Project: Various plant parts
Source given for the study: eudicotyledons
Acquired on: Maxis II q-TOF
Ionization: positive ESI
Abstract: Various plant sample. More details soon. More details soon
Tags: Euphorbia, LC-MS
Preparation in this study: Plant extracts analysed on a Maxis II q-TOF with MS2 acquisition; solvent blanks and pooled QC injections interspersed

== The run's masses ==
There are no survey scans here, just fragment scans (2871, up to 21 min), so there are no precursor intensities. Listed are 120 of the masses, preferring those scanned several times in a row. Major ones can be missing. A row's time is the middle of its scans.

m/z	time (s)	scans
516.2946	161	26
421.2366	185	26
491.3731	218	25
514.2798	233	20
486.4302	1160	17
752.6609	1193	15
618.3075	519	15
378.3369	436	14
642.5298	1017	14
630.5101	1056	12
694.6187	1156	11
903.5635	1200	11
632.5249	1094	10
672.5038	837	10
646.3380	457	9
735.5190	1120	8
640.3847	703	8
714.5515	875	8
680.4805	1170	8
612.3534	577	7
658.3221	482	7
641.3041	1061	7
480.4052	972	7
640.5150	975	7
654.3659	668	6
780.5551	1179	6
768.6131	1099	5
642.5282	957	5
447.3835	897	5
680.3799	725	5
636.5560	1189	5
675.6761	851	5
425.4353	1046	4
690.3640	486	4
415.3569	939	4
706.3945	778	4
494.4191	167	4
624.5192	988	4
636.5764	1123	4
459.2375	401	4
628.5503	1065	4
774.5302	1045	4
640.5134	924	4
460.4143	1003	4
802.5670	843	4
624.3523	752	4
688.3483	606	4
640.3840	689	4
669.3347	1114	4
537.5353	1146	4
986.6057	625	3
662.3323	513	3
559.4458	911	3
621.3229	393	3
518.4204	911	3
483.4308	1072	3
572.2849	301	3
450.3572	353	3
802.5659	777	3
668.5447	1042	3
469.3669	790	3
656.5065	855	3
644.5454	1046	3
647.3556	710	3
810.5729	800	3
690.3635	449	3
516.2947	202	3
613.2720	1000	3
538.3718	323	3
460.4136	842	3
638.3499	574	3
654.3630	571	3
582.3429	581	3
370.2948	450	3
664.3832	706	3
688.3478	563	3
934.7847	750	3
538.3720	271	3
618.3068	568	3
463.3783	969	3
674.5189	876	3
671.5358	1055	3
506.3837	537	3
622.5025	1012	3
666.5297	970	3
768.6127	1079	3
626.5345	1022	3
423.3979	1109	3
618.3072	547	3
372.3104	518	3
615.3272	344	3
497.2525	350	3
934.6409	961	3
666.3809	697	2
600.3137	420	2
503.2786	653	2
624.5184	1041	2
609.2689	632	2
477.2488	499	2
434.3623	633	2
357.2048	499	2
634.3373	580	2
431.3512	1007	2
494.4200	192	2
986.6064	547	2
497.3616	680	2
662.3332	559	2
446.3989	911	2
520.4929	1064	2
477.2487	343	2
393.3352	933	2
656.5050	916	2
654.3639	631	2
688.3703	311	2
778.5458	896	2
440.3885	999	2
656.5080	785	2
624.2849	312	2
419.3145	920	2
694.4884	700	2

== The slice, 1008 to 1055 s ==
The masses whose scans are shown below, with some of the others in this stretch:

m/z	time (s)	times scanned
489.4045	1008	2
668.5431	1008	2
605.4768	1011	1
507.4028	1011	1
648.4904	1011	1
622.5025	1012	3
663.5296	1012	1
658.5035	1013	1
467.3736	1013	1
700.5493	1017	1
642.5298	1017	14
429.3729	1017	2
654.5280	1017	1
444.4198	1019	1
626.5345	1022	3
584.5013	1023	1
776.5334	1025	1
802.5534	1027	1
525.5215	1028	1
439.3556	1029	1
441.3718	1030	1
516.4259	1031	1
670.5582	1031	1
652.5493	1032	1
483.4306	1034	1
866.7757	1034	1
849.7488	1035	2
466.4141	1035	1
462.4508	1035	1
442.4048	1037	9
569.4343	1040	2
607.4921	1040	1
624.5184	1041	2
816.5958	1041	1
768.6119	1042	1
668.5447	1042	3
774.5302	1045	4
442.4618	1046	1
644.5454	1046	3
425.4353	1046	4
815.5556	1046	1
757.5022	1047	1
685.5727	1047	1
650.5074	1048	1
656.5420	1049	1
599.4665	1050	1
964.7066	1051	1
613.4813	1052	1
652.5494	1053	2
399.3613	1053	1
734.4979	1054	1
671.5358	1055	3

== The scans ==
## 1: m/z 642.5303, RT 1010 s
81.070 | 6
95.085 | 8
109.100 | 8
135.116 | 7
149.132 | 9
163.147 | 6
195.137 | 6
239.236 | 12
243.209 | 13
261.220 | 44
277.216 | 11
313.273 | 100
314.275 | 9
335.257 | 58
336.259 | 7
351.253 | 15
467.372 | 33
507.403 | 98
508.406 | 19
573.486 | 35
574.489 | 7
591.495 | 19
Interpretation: C37H72NO7+; most likely C37H68O7 as [M+NH4]+. No structure assigned. A better scan would help confirm this. Estimated probability 0.71.
Peak assignments: 467.372: C28H51O5+; 351.253: C21H35O4+; 335.257: C21H35O3+; 313.273: C19H37O3+; 277.216: C18H29O2+; 261.220: C18H29O+; 243.209: C18H27+; 239.236: C16H31O+; 195.137: C12H19O2+; 163.147: C12H19+; 149.132: C11H17+; 135.116: C10H15+; 109.100: C8H13+; 95.085: C7H11+; 81.070: C6H9+

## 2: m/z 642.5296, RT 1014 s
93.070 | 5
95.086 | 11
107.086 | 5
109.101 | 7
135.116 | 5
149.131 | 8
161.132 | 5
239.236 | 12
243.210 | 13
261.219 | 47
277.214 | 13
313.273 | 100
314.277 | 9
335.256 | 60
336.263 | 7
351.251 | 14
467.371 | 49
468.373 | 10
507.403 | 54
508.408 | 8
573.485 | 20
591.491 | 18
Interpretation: C37H72NO7+; most likely C37H68O7 as [M+NH4]+. No structure assigned. A better scan would help confirm this. Estimated probability 0.70.
Peak assignments: 467.371: C28H51O5+; 351.251: C21H35O4+; 335.256: C21H35O3+; 313.273: C19H37O3+; 277.214: C18H29O2+; 261.219: C18H29O+; 243.210: C18H27+; 239.236: C16H31O+; 161.132: C12H17+; 149.131: C11H17+; 135.116: C10H15+; 109.101: C8H13+; 95.086: C7H11+; 93.070: C7H9+

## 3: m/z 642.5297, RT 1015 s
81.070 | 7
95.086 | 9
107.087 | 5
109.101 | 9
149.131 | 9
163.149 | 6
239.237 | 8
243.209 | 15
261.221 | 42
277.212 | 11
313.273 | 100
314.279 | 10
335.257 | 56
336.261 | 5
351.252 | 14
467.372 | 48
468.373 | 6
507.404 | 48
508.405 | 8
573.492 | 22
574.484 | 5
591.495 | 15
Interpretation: Ion formula probably C37H72NO7+. A better scan would help confirm this. Estimated probability 0.72.
Peak assignments: 574.484: C36H64NO4+; 467.372: C28H51O5+; 351.252: C21H35O4+; 335.257: C21H35O3+; 313.273: C19H37O3+; 261.221: C18H29O+; 243.209: C18H27+; 239.237: C16H31O+; 109.101: C8H13+; 95.086: C7H11+; 81.070: C6H9+

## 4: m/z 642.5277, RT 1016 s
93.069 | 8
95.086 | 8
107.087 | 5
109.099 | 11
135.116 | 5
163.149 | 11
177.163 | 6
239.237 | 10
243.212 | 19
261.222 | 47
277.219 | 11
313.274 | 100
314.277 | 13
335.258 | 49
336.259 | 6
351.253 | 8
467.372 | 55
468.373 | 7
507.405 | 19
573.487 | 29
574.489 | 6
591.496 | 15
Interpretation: C37H72NO7+; most likely C37H68O7 as [M+NH4]+. No structure assigned. A better scan would help confirm this. Estimated probability 0.72.
Peak assignments: 467.372: C28H51O5+; 351.253: C21H35O4+; 335.258: C21H35O3+; 313.274: C19H37O3+; 261.222: C18H29O+; 239.237: C16H31O+; 177.163: C13H21+; 135.116: C10H15+; 95.086: C7H11+; 93.069: C7H9+

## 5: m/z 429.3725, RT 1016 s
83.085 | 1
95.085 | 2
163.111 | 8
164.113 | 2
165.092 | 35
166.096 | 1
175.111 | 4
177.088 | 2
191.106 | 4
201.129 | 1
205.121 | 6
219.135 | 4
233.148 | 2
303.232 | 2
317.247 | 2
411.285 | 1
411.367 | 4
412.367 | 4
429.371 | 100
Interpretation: Composition C29H49O2+; not identified further. A better scan would help confirm this.

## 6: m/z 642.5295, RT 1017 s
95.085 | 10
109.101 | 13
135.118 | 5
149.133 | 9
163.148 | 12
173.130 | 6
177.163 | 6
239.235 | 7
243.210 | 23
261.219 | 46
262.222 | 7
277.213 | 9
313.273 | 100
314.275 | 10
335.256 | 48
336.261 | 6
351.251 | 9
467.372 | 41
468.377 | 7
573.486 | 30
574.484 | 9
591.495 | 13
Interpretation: Ion formula probably C37H72NO7+. A better scan would help confirm this. Estimated probability 0.72.
Peak assignments: 574.484: C36H64NO4+; 467.372: C28H51O5+; 351.251: C21H35O4+; 335.256: C21H35O3+; 313.273: C19H37O3+; 261.219: C18H29O+; 243.210: C18H27+; 239.235: C16H31O+; 177.163: C13H21+; 163.148: C12H19+; 149.133: C11H17+; 109.101: C8H13+; 95.085: C7H11+

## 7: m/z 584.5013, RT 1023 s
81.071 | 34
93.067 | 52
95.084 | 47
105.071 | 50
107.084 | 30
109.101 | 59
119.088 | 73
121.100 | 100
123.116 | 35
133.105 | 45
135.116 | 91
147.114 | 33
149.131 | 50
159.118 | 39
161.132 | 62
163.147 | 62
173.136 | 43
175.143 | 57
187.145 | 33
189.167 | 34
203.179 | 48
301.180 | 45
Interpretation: Small ions: 163.147 C12H19+, 161.132 C12H17+, 135.116 C10H15+, 123.116 C9H15+, 109.101 C8H13+, 107.084 C8H11+. Formula: undetermined. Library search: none.

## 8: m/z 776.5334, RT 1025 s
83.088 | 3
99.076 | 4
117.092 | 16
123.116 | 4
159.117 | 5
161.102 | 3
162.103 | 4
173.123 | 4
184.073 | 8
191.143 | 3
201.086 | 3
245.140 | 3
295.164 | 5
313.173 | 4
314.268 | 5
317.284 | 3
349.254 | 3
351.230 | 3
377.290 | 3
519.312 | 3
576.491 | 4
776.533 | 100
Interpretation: Small ions: 159.117 C12H15+, 123.116 C9H15+. Formula: undetermined. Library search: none.

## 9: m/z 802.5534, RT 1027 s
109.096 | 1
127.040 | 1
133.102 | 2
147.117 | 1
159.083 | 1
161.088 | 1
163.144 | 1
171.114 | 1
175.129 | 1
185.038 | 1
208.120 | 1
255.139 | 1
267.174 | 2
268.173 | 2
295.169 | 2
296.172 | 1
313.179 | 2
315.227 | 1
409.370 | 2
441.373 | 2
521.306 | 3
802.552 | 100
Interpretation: Formula: undetermined. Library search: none.

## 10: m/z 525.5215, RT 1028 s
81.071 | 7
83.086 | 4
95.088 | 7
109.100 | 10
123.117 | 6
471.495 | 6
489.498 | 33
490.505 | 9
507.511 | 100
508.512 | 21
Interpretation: Neutral losses: H2O to 507.511, 2 H2O to 489.498. Small ions: 123.117 C9H15+, 109.100 C8H13+. Formula: undetermined. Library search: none.

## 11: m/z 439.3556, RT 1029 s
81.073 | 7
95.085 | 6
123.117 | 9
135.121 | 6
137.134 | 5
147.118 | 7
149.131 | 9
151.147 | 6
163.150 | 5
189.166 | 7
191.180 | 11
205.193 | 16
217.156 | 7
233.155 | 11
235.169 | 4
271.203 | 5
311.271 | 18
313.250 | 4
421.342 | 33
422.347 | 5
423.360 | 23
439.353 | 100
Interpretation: Composition C30H47O2+; not identified further.

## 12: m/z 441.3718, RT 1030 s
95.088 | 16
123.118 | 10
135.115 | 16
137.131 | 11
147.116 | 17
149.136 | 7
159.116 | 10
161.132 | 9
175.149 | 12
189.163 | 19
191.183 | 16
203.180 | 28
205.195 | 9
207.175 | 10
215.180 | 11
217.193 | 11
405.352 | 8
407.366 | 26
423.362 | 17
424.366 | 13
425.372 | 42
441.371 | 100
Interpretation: Composition C30H49O2+; not identified further.

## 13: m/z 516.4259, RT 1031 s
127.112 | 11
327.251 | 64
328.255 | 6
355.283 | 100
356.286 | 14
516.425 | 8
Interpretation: C29H58NO6+; most likely C29H54O6 as [M+NH4]+. No structure assigned. Estimated probability 0.99. Likely class: Glycerolipids.
Peak assignments: 516.425: precursor; 355.283: C21H39O4+; 327.251: C19H35O4+

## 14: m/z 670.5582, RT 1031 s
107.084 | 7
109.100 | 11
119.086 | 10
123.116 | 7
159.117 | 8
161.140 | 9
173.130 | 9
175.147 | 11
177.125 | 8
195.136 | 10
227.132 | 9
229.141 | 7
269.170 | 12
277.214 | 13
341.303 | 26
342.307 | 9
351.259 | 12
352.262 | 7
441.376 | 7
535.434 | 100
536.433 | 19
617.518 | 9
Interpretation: Ion formula probably C39H76NO7+. A better scan would help confirm this. Much of the strong signal is not assigned to this ion.

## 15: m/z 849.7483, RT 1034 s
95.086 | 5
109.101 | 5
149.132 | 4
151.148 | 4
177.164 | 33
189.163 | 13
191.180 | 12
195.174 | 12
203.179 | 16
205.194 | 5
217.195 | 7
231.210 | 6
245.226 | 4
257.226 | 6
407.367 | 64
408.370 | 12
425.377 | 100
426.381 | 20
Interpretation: Possibly a dimer of the ion at 425.377. Small ions: 109.101 C8H13+, 95.086 C7H11+. Formula: undetermined. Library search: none.

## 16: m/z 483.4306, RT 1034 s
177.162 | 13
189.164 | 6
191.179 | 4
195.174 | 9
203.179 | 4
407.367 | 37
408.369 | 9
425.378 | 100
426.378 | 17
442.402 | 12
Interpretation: Ion formula probably C32H55N2O+. Estimated probability 0.55.
Peak assignments: 442.402: C30H52NO+ (C2H3N lost); 425.378: C30H49O+ (C2H6N2 lost); 407.367: C30H47+ (C2H8N2O lost); 203.179: C15H23+; 195.174: C13H23O+; 191.179: C14H23+; 189.164: C14H21+; 177.162: C13H21+

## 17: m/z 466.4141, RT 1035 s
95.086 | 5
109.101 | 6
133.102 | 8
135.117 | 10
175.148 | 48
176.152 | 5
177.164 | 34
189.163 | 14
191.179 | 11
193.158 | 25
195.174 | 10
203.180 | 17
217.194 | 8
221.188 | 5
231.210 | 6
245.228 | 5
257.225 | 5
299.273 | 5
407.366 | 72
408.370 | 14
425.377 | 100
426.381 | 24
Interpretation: Small ions: 135.117 C10H15+, 109.101 C8H13+. Candidate ion formulas, none certain: C31H52N3+ 0.24. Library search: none.

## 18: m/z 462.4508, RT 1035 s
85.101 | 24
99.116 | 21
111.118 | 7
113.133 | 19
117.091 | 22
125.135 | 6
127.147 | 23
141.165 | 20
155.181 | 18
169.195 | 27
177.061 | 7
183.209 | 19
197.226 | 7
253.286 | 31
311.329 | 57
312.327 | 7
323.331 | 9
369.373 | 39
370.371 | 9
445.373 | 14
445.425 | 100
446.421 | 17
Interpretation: C27H60NO4+; most likely C27H56O4 as [M+NH4]+. No structure assigned. Estimated probability 0.83.
Peak assignments: 446.421: C26H56NO4+ (CH4 lost); 445.425: C27H57O4+ (NH3 lost); 369.373: C24H49O2+; 253.286: C18H37+; 197.226: C14H29+; 183.209: C13H27+; 169.195: C12H25+; 127.147: C9H19+; 117.091: C6H13O2+; 113.133: C8H17+; 99.116: C7H15+; 85.101: C6H13+
Ranked candidates for C27H56O4 [M+NH4]+: 1-[1-(1-octadecoxypropan-2-yloxy)propan-2-yloxy]propan-2-ol, CCCCCCCCCCCCCCCCCCOCC(C)OCC(C)OCC(C)O 0.16; none of these 0.84

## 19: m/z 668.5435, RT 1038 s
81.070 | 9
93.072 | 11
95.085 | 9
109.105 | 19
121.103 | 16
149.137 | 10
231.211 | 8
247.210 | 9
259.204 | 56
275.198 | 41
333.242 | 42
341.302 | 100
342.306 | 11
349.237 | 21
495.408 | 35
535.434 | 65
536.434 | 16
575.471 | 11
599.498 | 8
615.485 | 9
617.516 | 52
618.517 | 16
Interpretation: Ion formula probably C39H74NO7+.
Peak assignments: 535.434: C33H59O5+; 349.237: C21H33O4+; 341.302: C21H41O3+; 333.242: C21H33O3+; 275.198: C18H27O2+; 259.204: C18H27O+; 231.211: C17H27+; 95.085: C7H11+; 81.070: C6H9+

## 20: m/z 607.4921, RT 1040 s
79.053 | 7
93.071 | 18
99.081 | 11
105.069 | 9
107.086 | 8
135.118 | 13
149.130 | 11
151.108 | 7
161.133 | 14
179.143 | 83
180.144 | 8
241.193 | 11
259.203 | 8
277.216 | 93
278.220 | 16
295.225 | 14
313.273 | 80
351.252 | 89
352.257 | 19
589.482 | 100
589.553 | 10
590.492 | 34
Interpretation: Ion formula probably C37H67O6+.
Peak assignments: 590.492: C37H66O5+•; 589.482: C37H65O5+ (H2O lost); 351.252: C21H35O4+; 313.273: C19H37O3+; 295.225: C18H31O3+; 277.216: C18H29O2+; 259.203: C18H27O+; 241.193: C18H25+; 179.143: C12H19O+; 107.086: C8H11+; 105.069: C8H9+; 99.081: C6H11O+; 79.053: C6H7+

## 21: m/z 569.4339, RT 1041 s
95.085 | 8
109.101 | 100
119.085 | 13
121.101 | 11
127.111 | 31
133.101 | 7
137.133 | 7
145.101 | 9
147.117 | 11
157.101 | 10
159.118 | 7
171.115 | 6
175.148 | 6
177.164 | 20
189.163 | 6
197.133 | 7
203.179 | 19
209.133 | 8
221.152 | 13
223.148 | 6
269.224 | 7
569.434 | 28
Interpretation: C40H57O2+; most likely C40H56O2 as [M+H]+. No structure assigned. Estimated probability 0.91. Likely class: Prenol lipids.
Peak assignments: 569.434: precursor; 269.224: C20H29+; 223.148: C17H19+; 221.152: C14H21O2+; 209.133: C16H17+; 203.179: C15H23+; 197.133: C15H17+; 189.163: C14H21+; 177.164: C13H21+; 175.148: C13H19+; 157.101: C12H13+; 147.117: C11H15+; 145.101: C11H13+; 137.133: C10H17+; 127.111: C8H15O+; 119.085: C9H11+; 109.101: C8H13+; 95.085: C7H11+

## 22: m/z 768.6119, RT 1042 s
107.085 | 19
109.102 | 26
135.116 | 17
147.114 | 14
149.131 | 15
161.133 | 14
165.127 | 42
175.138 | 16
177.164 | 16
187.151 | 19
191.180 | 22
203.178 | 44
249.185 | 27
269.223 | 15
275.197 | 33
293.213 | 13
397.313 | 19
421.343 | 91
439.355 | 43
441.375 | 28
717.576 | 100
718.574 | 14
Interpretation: C48H82NO6+; most likely C48H78O6 as [M+NH4]+. No structure assigned. Estimated probability 0.80.
Peak assignments: 718.574: C47H76NO4+; 439.355: C30H47O2+; 421.343: C30H45O+; 293.213: C21H27N+•; 249.185: C16H25O2+; 203.178: C15H23+; 191.180: C14H23+; 177.164: C13H21+; 165.127: C11H17O+; 161.133: C12H17+; 135.116: C10H15+; 107.085: C8H11+

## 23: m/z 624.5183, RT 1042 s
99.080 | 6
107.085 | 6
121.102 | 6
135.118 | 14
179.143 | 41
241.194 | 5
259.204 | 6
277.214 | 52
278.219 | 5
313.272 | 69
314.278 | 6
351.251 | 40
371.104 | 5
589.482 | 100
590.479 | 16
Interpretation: C37H70NO6+; most likely C37H66O6 as [M+NH4]+. No structure assigned. Estimated probability 0.99. Likely class: Glycerolipids.
Peak assignments: 590.479: C36H64NO5+; 589.482: C37H65O5+ (H2O + NH3 lost); 351.251: C21H35O4+; 313.272: C19H37O3+; 277.214: C18H29O2+; 259.204: C18H27O+; 241.194: C18H25+; 179.143: C12H19O+; 107.085: C8H11+; 99.080: C6H11O+

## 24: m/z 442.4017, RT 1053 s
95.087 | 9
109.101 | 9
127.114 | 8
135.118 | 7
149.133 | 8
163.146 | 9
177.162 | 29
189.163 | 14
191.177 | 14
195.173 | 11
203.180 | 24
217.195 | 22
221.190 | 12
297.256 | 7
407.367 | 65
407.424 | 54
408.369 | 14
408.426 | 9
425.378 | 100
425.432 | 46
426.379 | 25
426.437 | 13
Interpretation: C30H52NO+; most likely C30H48O as [M+NH4]+. No structure assigned. A better scan would help confirm this. Estimated probability 0.82.
Peak assignments: 425.378: C30H49O+ (NH3 lost); 407.367: C30H47+ (H2O + NH3 lost); 297.256: C22H33+; 221.190: C15H25O+; 217.195: C16H25+; 195.173: C13H23O+; 191.177: C14H23+; 189.163: C14H21+; 149.133: C11H17+; 109.101: C8H13+

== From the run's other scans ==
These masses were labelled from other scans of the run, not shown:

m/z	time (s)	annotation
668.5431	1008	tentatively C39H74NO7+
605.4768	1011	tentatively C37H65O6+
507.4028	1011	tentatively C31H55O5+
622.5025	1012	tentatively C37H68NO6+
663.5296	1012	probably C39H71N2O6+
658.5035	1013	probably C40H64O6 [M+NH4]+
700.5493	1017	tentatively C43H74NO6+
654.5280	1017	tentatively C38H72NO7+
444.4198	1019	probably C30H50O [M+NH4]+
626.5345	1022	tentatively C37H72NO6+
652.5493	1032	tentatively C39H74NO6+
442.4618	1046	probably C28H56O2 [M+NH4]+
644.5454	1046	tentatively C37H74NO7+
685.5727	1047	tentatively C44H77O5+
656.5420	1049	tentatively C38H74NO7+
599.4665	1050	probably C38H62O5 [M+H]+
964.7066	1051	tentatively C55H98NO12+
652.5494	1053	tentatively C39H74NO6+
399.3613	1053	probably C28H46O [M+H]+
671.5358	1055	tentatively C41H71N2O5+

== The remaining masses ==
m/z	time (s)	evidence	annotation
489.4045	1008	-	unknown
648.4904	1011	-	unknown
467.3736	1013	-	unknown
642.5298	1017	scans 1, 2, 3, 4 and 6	probably C37H68O7 [M+NH4]+
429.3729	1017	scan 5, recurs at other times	probably C29H49O2+ (perhaps background, or a peak's tail)
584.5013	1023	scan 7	unknown
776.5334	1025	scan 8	unknown
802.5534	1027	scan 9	unknown
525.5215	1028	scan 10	unknown
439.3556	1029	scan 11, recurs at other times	probably C30H47O2+ (perhaps background, or a peak's tail)
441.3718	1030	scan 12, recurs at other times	probably C30H49O2+ (perhaps background, or a peak's tail)
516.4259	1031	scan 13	probably C29H54O6 [M+NH4]+
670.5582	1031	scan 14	tentatively C39H76NO7+ (the spectrum may be mixed)
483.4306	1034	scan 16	tentatively C32H55N2O+
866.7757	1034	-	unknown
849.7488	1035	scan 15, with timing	probably [2M+H]+ of the molecule that gives 442.4048 (C30H48O)
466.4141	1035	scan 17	unknown
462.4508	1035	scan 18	probably C27H56O4 [M+NH4]+
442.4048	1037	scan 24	probably C30H48O [M+NH4]+
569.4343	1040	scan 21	probably C40H56O2 [M+H]+
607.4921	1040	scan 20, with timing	probably [M+H]+ of the molecule that gives 624.5184 (C37H66O6)
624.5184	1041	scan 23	probably C37H66O6 [M+NH4]+
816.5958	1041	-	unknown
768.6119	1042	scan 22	probably C48H78O6 [M+NH4]+
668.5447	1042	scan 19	tentatively C39H74NO7+
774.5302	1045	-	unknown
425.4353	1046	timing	probably [M+H]+ of the molecule that gives 442.4618 (C28H56O2)
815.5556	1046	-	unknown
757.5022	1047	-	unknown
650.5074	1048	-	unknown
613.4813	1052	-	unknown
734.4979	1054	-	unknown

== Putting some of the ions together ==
- At 1037 s, 2 masses probably come from one molecule, C30H48O: 442.4048 [M+NH4]+ and 849.7488 [2M+H]+.
- At 1041 s, 2 masses probably come from one molecule, C37H66O6: 624.5184 [M+NH4]+ and 607.4921 [M+H]+.
- At 1046 s, 2 masses probably come from one molecule, C28H56O2: 442.4618 [M+NH4]+ and 425.4353 [M+H]+.